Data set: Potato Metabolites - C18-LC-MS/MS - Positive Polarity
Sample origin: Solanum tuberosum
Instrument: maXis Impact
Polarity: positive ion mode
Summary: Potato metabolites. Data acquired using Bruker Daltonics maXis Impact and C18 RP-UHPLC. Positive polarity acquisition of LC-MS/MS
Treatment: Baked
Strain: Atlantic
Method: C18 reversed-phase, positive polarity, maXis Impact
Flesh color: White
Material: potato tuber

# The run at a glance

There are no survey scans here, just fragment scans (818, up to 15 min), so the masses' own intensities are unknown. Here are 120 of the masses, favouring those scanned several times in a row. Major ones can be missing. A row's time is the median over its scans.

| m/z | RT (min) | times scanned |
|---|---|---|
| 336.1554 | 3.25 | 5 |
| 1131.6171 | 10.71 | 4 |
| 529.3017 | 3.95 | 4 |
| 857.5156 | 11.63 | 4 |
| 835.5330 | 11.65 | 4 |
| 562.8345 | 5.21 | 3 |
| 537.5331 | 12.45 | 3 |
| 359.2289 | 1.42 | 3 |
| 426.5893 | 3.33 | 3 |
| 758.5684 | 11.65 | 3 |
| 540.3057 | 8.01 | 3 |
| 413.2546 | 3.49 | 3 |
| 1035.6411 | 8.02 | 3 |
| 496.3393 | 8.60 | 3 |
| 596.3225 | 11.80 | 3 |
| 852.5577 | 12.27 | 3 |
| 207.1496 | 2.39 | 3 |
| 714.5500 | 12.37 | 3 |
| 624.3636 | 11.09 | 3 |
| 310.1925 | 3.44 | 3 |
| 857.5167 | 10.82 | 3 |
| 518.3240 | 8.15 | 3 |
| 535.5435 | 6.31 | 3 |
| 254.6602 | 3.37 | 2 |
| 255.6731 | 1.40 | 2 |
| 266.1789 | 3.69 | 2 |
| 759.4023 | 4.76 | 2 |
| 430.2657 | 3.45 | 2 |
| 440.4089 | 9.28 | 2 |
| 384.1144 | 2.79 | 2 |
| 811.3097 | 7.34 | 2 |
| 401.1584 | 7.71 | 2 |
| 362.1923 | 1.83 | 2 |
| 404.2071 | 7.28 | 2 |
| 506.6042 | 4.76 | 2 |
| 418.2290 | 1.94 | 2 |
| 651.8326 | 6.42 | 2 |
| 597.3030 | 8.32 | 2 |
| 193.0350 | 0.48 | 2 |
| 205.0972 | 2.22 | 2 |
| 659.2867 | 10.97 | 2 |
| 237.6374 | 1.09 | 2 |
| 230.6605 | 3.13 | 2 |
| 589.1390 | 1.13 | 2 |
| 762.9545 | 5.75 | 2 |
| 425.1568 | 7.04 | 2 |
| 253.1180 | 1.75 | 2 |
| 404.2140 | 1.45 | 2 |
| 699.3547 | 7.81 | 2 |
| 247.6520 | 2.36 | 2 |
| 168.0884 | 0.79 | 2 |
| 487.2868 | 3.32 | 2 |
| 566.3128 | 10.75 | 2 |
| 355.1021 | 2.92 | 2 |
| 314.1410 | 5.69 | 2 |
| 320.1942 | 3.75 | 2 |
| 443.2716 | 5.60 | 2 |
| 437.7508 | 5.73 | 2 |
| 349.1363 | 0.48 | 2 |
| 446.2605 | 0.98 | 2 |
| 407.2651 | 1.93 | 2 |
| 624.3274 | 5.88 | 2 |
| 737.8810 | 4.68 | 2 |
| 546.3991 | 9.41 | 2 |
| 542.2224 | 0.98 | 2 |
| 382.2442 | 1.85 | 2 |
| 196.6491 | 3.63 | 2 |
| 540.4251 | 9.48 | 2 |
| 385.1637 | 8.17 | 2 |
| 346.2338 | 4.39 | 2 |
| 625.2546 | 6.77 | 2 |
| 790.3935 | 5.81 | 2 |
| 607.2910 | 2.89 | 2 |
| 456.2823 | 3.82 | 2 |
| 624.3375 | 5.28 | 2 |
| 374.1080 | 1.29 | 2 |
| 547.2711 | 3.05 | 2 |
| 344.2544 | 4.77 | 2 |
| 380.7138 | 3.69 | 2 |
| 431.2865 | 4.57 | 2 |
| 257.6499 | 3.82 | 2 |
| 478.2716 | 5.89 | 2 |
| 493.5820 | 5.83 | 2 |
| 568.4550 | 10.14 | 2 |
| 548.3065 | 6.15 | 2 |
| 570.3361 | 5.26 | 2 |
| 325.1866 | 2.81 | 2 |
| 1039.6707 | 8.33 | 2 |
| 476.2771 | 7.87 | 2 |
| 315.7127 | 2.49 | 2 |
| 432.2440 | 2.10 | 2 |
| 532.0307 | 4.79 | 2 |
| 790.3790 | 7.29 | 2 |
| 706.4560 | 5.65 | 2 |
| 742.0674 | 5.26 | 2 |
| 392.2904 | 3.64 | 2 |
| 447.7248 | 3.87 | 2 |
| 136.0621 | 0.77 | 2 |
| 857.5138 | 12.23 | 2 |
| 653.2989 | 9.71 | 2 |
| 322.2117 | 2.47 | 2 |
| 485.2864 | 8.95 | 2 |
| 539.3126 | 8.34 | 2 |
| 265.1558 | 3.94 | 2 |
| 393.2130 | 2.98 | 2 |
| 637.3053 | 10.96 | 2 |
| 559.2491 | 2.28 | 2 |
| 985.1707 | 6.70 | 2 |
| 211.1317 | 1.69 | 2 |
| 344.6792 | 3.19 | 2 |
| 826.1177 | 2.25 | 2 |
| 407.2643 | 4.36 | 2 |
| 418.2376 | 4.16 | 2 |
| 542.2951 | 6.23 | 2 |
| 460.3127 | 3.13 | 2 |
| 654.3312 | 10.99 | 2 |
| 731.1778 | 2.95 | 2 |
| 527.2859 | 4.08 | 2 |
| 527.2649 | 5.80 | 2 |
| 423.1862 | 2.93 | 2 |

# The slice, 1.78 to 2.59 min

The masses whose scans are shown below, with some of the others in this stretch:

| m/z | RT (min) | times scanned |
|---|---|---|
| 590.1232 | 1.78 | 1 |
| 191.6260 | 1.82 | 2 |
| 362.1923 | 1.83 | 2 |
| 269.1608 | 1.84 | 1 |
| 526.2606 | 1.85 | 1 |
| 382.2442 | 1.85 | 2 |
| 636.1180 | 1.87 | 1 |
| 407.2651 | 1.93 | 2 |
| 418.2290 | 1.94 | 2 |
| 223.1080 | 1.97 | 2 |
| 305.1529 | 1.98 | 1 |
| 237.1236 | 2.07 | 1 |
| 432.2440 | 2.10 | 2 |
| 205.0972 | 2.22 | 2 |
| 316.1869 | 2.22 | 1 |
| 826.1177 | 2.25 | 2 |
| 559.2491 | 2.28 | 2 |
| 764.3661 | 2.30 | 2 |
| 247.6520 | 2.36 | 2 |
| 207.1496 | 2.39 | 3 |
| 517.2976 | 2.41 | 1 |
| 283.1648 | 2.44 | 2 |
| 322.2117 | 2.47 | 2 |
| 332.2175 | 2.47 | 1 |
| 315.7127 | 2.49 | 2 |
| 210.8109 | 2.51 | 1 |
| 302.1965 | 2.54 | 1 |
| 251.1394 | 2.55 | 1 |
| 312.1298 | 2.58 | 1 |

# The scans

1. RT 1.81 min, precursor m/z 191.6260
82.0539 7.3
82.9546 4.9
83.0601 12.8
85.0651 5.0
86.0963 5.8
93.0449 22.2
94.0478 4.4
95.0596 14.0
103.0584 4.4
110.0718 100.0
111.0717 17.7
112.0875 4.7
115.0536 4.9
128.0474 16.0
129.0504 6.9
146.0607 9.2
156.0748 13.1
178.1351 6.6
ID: Formula: undetermined. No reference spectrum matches.

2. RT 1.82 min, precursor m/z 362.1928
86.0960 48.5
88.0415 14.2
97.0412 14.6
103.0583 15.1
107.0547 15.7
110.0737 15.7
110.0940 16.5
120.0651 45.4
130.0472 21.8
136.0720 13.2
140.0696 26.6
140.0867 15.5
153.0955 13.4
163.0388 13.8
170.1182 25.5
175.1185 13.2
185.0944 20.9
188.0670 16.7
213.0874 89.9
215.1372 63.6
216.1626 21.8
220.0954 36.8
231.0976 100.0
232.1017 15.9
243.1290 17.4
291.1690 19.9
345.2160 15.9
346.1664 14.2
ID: Likely formula C15H27N3O7 ([M+H]+, ion C15H28N3O7+).
Peak formulas, by exact mass: m/z 231.0976 C9H15N2O5+; m/z 220.0954 C12H14NO3+; m/z 216.1626 C14H20N2+•; m/z 215.1372 C10H19N2O3+; m/z 213.0874 C9H13N2O4+; m/z 188.0670 C6H10N3O4+; m/z 185.0944 C11H11N3+•; m/z 170.1182 C9H16NO2+; m/z 163.0388 C9H7O3+; m/z 140.0696 C7H10NO2+; m/z 136.0720 C3H10N3O3+; m/z 86.0960 C5H12N+
Ranked candidates for C15H27N3O7 [M+H]+: Leu-Glu-Thr, CC(C)CC(N)C(=O)NC(CCC(=O)O)C(=O)NC(C(=O)O)C(C)O (0.35); Ile-Glu-Thr, CCC(C)C(N)C(=O)NC(CCC(=O)O)C(=O)NC(C(=O)O)C(C)O (0.16); Glu-Ile-Thr, CCC(C)C(NC(=O)C(N)CCC(=O)O)C(=O)NC(C(=O)O)C(C)O (0.05); other (0.44)

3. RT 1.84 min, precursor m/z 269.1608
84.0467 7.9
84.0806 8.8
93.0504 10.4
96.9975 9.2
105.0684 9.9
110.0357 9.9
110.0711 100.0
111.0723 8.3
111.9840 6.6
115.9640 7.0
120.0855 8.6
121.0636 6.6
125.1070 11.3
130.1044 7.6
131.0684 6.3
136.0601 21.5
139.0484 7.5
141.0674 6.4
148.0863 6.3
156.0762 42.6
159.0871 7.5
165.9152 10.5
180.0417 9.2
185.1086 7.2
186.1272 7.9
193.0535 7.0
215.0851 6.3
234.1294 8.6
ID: Likely formula C12H20N4O3 ([M+H]+, ion C12H21N4O3+). Class: Carboxylic acids and derivatives.
Peak formulas, by exact mass: m/z 159.0871 C5H11N4O2+; m/z 156.0762 C6H10N3O2+; m/z 148.0863 C8H10N3+; m/z 125.1070 C7H13N2+; m/z 110.0711 C5H8N3+; m/z 110.0357 C4H4N3O+; m/z 84.0806 C5H10N+

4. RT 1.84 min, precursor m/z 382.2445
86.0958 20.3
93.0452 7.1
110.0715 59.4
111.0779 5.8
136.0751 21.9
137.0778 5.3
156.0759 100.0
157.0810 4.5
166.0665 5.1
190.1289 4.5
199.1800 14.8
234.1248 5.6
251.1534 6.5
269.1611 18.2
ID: [M+H]+ of C18H31N5O4; a weak lead is CCC(C)C(NC(=O)C(N)CC(C)C)C(=O)NC(Cc1cnc[nH]1)C(=O)O or something close to it. Class: Polypeptides.
Peak formulas, by exact mass: m/z 269.1611 C12H21N4O3+; m/z 251.1534 C17H19N2+; m/z 199.1800 C11H23N2O+; m/z 190.1289 C6H16N5O2+; m/z 156.0759 C6H10N3O2+; m/z 136.0751 C8H10NO+; m/z 110.0715 C5H8N3+; m/z 93.0452 C5H5N2+; m/z 86.0958 C5H12N+

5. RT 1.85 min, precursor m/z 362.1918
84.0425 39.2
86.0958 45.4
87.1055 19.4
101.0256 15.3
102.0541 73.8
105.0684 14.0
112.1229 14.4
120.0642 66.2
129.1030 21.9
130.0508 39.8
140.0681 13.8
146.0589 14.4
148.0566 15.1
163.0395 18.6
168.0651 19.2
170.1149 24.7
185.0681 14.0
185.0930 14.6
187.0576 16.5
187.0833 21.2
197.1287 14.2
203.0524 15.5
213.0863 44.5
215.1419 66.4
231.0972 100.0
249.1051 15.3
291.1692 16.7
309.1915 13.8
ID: Likely formula C15H27N3O7 ([M+H]+, ion C15H28N3O7+).
Peak formulas, by exact mass: m/z 231.0972 C9H15N2O5+; m/z 215.1419 C13H17N3+•; m/z 213.0863 C9H13N2O4+; m/z 203.0524 C6H9N3O5+•; m/z 197.1287 C10H17N2O2+; m/z 187.0576 C6H9N3O4+•; m/z 185.0930 C8H13N2O3+; m/z 185.0681 C8H11NO4+•; m/z 168.0651 C8H10NO3+; m/z 163.0395 C9H7O3+; m/z 146.0589 C9H8NO+; m/z 130.0508 C5H8NO3+; m/z 120.0642 C4H10NO3+; m/z 102.0541 C4H8NO2+; m/z 86.0958 C5H12N+
Ranked candidates for C15H27N3O7 [M+H]+: Ile-Glu-Thr, CCC(C)C(N)C(=O)NC(CCC(=O)O)C(=O)NC(C(=O)O)C(C)O (0.09); Leu-Glu-Thr, CC(C)CC(N)C(=O)NC(CCC(=O)O)C(=O)NC(C(=O)O)C(C)O (0.06); other (0.85)

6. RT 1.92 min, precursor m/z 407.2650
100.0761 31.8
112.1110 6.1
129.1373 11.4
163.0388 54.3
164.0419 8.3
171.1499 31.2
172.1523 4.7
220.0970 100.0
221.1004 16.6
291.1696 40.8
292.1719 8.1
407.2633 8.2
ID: Likely formula C21H34N4O4 ([M+H]+, ion C21H35N4O4+).
Peak formulas, by exact mass: m/z 407.2633 precursor; m/z 291.1696 C16H23N2O3+; m/z 220.0970 C12H14NO3+; m/z 171.1499 C9H19N2O+; m/z 163.0388 C9H7O3+; m/z 129.1373 C7H17N2+; m/z 112.1110 C7H14N+; m/z 100.0761 C5H10NO+

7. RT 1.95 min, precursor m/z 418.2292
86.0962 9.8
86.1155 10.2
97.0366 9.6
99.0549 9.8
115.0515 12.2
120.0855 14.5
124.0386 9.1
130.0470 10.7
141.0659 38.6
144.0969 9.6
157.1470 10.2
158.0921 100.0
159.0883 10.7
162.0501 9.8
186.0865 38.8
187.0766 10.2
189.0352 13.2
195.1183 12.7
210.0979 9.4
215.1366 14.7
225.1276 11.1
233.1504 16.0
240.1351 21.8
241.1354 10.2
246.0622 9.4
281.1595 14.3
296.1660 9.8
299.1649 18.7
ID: By mass alone: 99.0549 C4H7N2O+, 86.0962 C5H12N+. Formula: undetermined. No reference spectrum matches.

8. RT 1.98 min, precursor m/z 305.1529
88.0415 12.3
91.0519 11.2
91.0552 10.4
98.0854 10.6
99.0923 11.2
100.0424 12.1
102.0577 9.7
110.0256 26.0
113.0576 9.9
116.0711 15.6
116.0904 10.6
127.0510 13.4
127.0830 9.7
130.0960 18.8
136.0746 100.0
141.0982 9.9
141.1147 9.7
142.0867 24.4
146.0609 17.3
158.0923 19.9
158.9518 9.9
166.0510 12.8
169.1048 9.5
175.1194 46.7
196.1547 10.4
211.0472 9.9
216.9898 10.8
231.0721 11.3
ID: By mass alone: 116.0711 C5H10NO2+, 99.0923 C5H11N2+, 91.0552 C7H7+. Formula: undetermined. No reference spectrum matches.

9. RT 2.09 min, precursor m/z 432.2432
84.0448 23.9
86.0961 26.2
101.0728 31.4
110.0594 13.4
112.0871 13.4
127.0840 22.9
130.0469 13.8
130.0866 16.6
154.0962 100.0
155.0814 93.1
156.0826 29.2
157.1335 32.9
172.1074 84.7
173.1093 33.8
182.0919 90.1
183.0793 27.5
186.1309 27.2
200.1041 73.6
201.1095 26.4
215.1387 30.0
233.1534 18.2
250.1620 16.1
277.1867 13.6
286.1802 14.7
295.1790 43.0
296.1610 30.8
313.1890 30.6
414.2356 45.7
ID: Likely formula C18H33N5O7 ([M+H]+, ion C18H34N5O7+).
Peak formulas, by exact mass: m/z 414.2356 C18H32N5O6+; m/z 296.1610 C14H22N3O4+; m/z 286.1802 C16H22N4O+•; m/z 277.1867 C11H25N4O4+; m/z 233.1534 C15H21O2+; m/z 215.1387 C10H19N2O3+; m/z 183.0793 C13H11O+; m/z 182.0919 C8H12N3O2+; m/z 172.1074 C7H14N3O2+; m/z 157.1335 C8H17N2O+; m/z 155.0814 C7H11N2O2+; m/z 154.0962 C7H12N3O+; m/z 130.0866 C6H12NO2+; m/z 112.0871 C5H10N3+; m/z 110.0594 C6H8NO+; m/z 86.0961 C5H12N+; m/z 84.0448 C4H6NO+
Ranked candidates for C18H33N5O7 [M+H]+: CC(C)CC(NC(=O)C(C)NC(=O)C(N)CCC(N)=O)C(=O)NC(C(=O)O)C(C)O (in silico) (0.12); CCC(C)C(NC(=O)C(C)NC(=O)C(N)CCC(N)=O)C(=O)NC(C(=O)O)C(C)O (in silico) (0.04); other (0.84)

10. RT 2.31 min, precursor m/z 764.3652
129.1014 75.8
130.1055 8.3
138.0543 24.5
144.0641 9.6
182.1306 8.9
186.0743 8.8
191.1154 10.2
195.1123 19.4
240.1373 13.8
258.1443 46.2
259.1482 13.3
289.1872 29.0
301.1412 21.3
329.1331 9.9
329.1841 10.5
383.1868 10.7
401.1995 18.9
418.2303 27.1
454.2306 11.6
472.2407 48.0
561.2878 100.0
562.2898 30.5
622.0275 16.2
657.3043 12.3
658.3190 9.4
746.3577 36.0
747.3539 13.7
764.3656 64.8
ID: Likely formula C31H53N7O15 ([M+H]+, ion C31H54N7O15+).
Peak formulas, by exact mass: m/z 764.3656 precursor; m/z 746.3577 C31H52N7O14+; m/z 561.2878 C23H41N6O10+; m/z 289.1872 C12H25N4O4+; m/z 240.1373 C16H18NO+; m/z 195.1123 C10H15N2O2+; m/z 138.0543 C7H8NO2+
Ranked candidates for C31H53N7O15 [M+H]+: CC(=O)NC1C(O)OC(CO)C(O)C1OC(C)C(=O)NC(C)C(=O)NC(CCC(=O)NC(CCCCN)C(=O)NC(C)C(=O)NC(C)C(=O)O)C(=O)O (0.62); other (0.38)

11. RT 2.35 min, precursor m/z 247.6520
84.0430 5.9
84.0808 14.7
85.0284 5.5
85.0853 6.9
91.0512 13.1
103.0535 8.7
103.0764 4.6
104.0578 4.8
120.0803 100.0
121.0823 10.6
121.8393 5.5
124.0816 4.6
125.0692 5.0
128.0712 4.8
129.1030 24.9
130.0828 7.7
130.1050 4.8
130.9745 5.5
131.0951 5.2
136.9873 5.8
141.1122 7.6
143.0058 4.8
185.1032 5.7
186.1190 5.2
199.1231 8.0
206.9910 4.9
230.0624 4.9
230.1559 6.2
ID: Formula: undetermined. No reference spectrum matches.

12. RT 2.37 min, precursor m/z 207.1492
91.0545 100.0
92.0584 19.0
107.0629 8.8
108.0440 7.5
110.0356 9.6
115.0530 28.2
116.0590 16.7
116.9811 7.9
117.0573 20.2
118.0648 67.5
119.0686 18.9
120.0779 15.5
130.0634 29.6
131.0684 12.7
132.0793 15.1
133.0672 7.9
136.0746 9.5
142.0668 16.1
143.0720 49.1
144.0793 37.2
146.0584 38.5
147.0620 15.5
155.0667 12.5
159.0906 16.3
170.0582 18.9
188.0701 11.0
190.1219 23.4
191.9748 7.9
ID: Likely formula C12H18N2O ([M+H]+, ion C12H19N2O+).
Peak formulas, by exact mass: m/z 190.1219 C12H16NO+; m/z 159.0906 C10H11N2+; m/z 143.0720 C10H9N+•; m/z 136.0746 C8H10NO+; m/z 118.0648 C8H8N+; m/z 117.0573 C8H7N+•; m/z 115.0530 C9H7+; m/z 108.0440 C6H6NO+; m/z 91.0545 C7H7+

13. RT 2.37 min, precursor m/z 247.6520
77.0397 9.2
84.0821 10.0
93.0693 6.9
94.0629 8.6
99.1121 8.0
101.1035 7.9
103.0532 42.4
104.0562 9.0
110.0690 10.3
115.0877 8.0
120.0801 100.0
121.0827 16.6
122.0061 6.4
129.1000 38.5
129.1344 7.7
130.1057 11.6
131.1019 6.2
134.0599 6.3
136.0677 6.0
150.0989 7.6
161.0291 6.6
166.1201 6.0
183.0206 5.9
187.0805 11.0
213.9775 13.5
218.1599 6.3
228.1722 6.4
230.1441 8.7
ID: Formula: undetermined. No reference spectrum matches.

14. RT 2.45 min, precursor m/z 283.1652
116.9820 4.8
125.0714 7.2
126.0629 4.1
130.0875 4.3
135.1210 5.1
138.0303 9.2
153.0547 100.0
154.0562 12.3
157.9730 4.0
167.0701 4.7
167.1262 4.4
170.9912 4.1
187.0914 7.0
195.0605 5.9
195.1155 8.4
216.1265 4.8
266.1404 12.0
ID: Likely formula C14H22N2O4 ([M+H]+, ion C14H23N2O4+).
Peak formulas, by exact mass: m/z 266.1404 C14H20NO4+; m/z 167.0701 C9H11O3+; m/z 153.0547 C8H9O3+; m/z 125.0714 C6H9N2O+

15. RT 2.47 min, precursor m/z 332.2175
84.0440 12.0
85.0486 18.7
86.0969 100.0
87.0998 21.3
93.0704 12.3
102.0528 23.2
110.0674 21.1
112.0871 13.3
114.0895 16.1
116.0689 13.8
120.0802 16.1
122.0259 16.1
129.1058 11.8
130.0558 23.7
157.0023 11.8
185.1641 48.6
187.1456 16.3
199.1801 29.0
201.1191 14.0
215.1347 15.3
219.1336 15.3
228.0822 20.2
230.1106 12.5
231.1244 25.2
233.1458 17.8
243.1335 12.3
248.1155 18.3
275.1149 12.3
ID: Best ion formula, uncertain: C15H30N3O5+.

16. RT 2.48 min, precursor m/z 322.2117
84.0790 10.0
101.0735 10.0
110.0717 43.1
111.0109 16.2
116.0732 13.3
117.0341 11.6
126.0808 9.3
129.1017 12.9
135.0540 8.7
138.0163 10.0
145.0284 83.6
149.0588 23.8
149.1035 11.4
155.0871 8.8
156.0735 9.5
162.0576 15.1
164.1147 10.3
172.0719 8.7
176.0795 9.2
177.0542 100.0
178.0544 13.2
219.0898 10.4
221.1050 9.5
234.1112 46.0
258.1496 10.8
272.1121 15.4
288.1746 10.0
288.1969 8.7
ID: Likely formula C17H27N3O3 ([M+H]+, ion C17H28N3O3+). This scan alone may not settle the call.
Peak formulas, by exact mass: m/z 258.1496 C16H20NO2+; m/z 234.1112 C13H16NO3+; m/z 219.0898 C12H13NO3+•; m/z 177.0542 C10H9O3+; m/z 172.0719 C6H10N3O3+; m/z 149.0588 C9H9O2+; m/z 145.0284 C9H5O2+; m/z 135.0540 C7H7N2O+; m/z 117.0341 C8H5O+; m/z 110.0717 C5H8N3+
Ranked candidates for C17H27N3O3 [M+H]+: COc1cc(C=CC(=O)NCCCCNCCCN)ccc1O (0.32); COc1cc(C=CC(=O)NCCCNCCCCN)ccc1O (in silico) (0.11); other (0.57)

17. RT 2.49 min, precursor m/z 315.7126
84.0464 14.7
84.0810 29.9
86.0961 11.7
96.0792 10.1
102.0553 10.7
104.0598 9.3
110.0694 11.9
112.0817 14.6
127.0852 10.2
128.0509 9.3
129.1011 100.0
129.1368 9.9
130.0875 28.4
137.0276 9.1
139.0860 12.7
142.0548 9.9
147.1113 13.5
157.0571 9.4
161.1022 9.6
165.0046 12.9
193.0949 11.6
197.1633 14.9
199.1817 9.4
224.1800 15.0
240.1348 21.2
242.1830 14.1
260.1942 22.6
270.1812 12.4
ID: By mass alone: 102.0553 C4H8NO2+, 86.0961 C5H12N+, 84.0810 C5H10N+. Formula: undetermined. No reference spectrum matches.

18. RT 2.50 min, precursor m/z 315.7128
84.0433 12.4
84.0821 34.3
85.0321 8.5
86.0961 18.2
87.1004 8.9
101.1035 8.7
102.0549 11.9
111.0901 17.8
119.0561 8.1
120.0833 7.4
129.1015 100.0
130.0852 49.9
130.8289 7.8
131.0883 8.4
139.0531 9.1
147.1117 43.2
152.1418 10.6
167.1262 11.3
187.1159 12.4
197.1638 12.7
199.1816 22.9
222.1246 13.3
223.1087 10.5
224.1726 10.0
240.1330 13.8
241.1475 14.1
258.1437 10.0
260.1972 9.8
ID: By mass alone: 102.0549 C4H8NO2+, 86.0961 C5H12N+. Formula: undetermined. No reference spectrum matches.

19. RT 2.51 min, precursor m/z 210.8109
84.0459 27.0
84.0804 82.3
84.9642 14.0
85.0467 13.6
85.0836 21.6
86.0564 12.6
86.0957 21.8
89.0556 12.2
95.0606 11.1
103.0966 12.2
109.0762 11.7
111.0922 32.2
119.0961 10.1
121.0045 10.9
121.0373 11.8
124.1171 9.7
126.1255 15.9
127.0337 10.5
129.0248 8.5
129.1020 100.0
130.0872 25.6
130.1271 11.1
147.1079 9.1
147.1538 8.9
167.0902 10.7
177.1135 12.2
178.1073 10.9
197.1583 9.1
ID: Formula: undetermined. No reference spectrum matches.

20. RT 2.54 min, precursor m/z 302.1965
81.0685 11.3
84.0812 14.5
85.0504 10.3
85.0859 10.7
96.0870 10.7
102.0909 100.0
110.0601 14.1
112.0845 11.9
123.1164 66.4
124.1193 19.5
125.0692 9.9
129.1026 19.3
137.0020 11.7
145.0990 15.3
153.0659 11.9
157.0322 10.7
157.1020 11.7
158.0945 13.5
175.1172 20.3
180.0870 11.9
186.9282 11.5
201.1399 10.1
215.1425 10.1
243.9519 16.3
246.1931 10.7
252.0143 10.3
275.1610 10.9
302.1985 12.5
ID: Best ion formula, uncertain: C15H28NO5+.

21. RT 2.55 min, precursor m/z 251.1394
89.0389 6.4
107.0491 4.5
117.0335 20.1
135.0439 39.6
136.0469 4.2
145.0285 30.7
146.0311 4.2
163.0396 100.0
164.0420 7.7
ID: The ion is C13H19N2O3+. Class: Cinnamic acids and derivatives.
Peak formulas, by exact mass: m/z 163.0396 C9H7O3+; m/z 135.0439 C8H7O2+; m/z 117.0335 C8H5O+; m/z 107.0491 C7H7O+; m/z 89.0389 C7H5+

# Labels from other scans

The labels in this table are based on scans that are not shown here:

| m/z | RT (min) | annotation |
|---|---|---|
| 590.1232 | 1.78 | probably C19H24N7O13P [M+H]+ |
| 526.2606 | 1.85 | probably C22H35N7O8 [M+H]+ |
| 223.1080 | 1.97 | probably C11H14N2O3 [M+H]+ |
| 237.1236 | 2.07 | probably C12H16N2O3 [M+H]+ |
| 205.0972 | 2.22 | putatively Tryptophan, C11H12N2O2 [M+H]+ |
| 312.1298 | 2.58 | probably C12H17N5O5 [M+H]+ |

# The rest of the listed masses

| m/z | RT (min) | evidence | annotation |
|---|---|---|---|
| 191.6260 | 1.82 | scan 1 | not assigned |
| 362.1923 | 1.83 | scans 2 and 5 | probably C15H27N3O7 [M+H]+ |
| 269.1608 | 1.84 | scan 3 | probably C12H20N4O3 [M+H]+ |
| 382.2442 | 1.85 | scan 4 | tentatively CCC(C)C(NC(=O)C(N)CC(C)C)C(=O)NC(Cc1cnc[nH]1)C(=O)O or an isomer, C18H31N5O4 [M+H]+ |
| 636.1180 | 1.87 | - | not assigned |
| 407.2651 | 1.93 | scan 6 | probably C21H34N4O4 [M+H]+ |
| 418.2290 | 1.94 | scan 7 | not assigned |
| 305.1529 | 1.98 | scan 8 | not assigned |
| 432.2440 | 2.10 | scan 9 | probably C18H33N5O7 [M+H]+ |
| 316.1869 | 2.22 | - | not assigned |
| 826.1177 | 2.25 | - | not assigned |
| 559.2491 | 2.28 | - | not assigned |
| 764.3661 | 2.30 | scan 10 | probably C31H53N7O15 [M+H]+ |
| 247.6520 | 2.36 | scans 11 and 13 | not assigned |
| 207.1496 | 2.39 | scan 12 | probably C12H18N2O [M+H]+ |
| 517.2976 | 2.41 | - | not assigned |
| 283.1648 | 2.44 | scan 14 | probably C14H22N2O4 [M+H]+ |
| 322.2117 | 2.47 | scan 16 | probably C17H27N3O3 [M+H]+ |
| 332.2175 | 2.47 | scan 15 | tentatively C15H30N3O5+ |
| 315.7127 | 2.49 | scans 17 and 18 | not assigned |
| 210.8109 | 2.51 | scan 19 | not assigned |
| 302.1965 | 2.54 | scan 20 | tentatively C15H28NO5+ |
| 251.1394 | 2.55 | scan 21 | C13H19N2O3+ |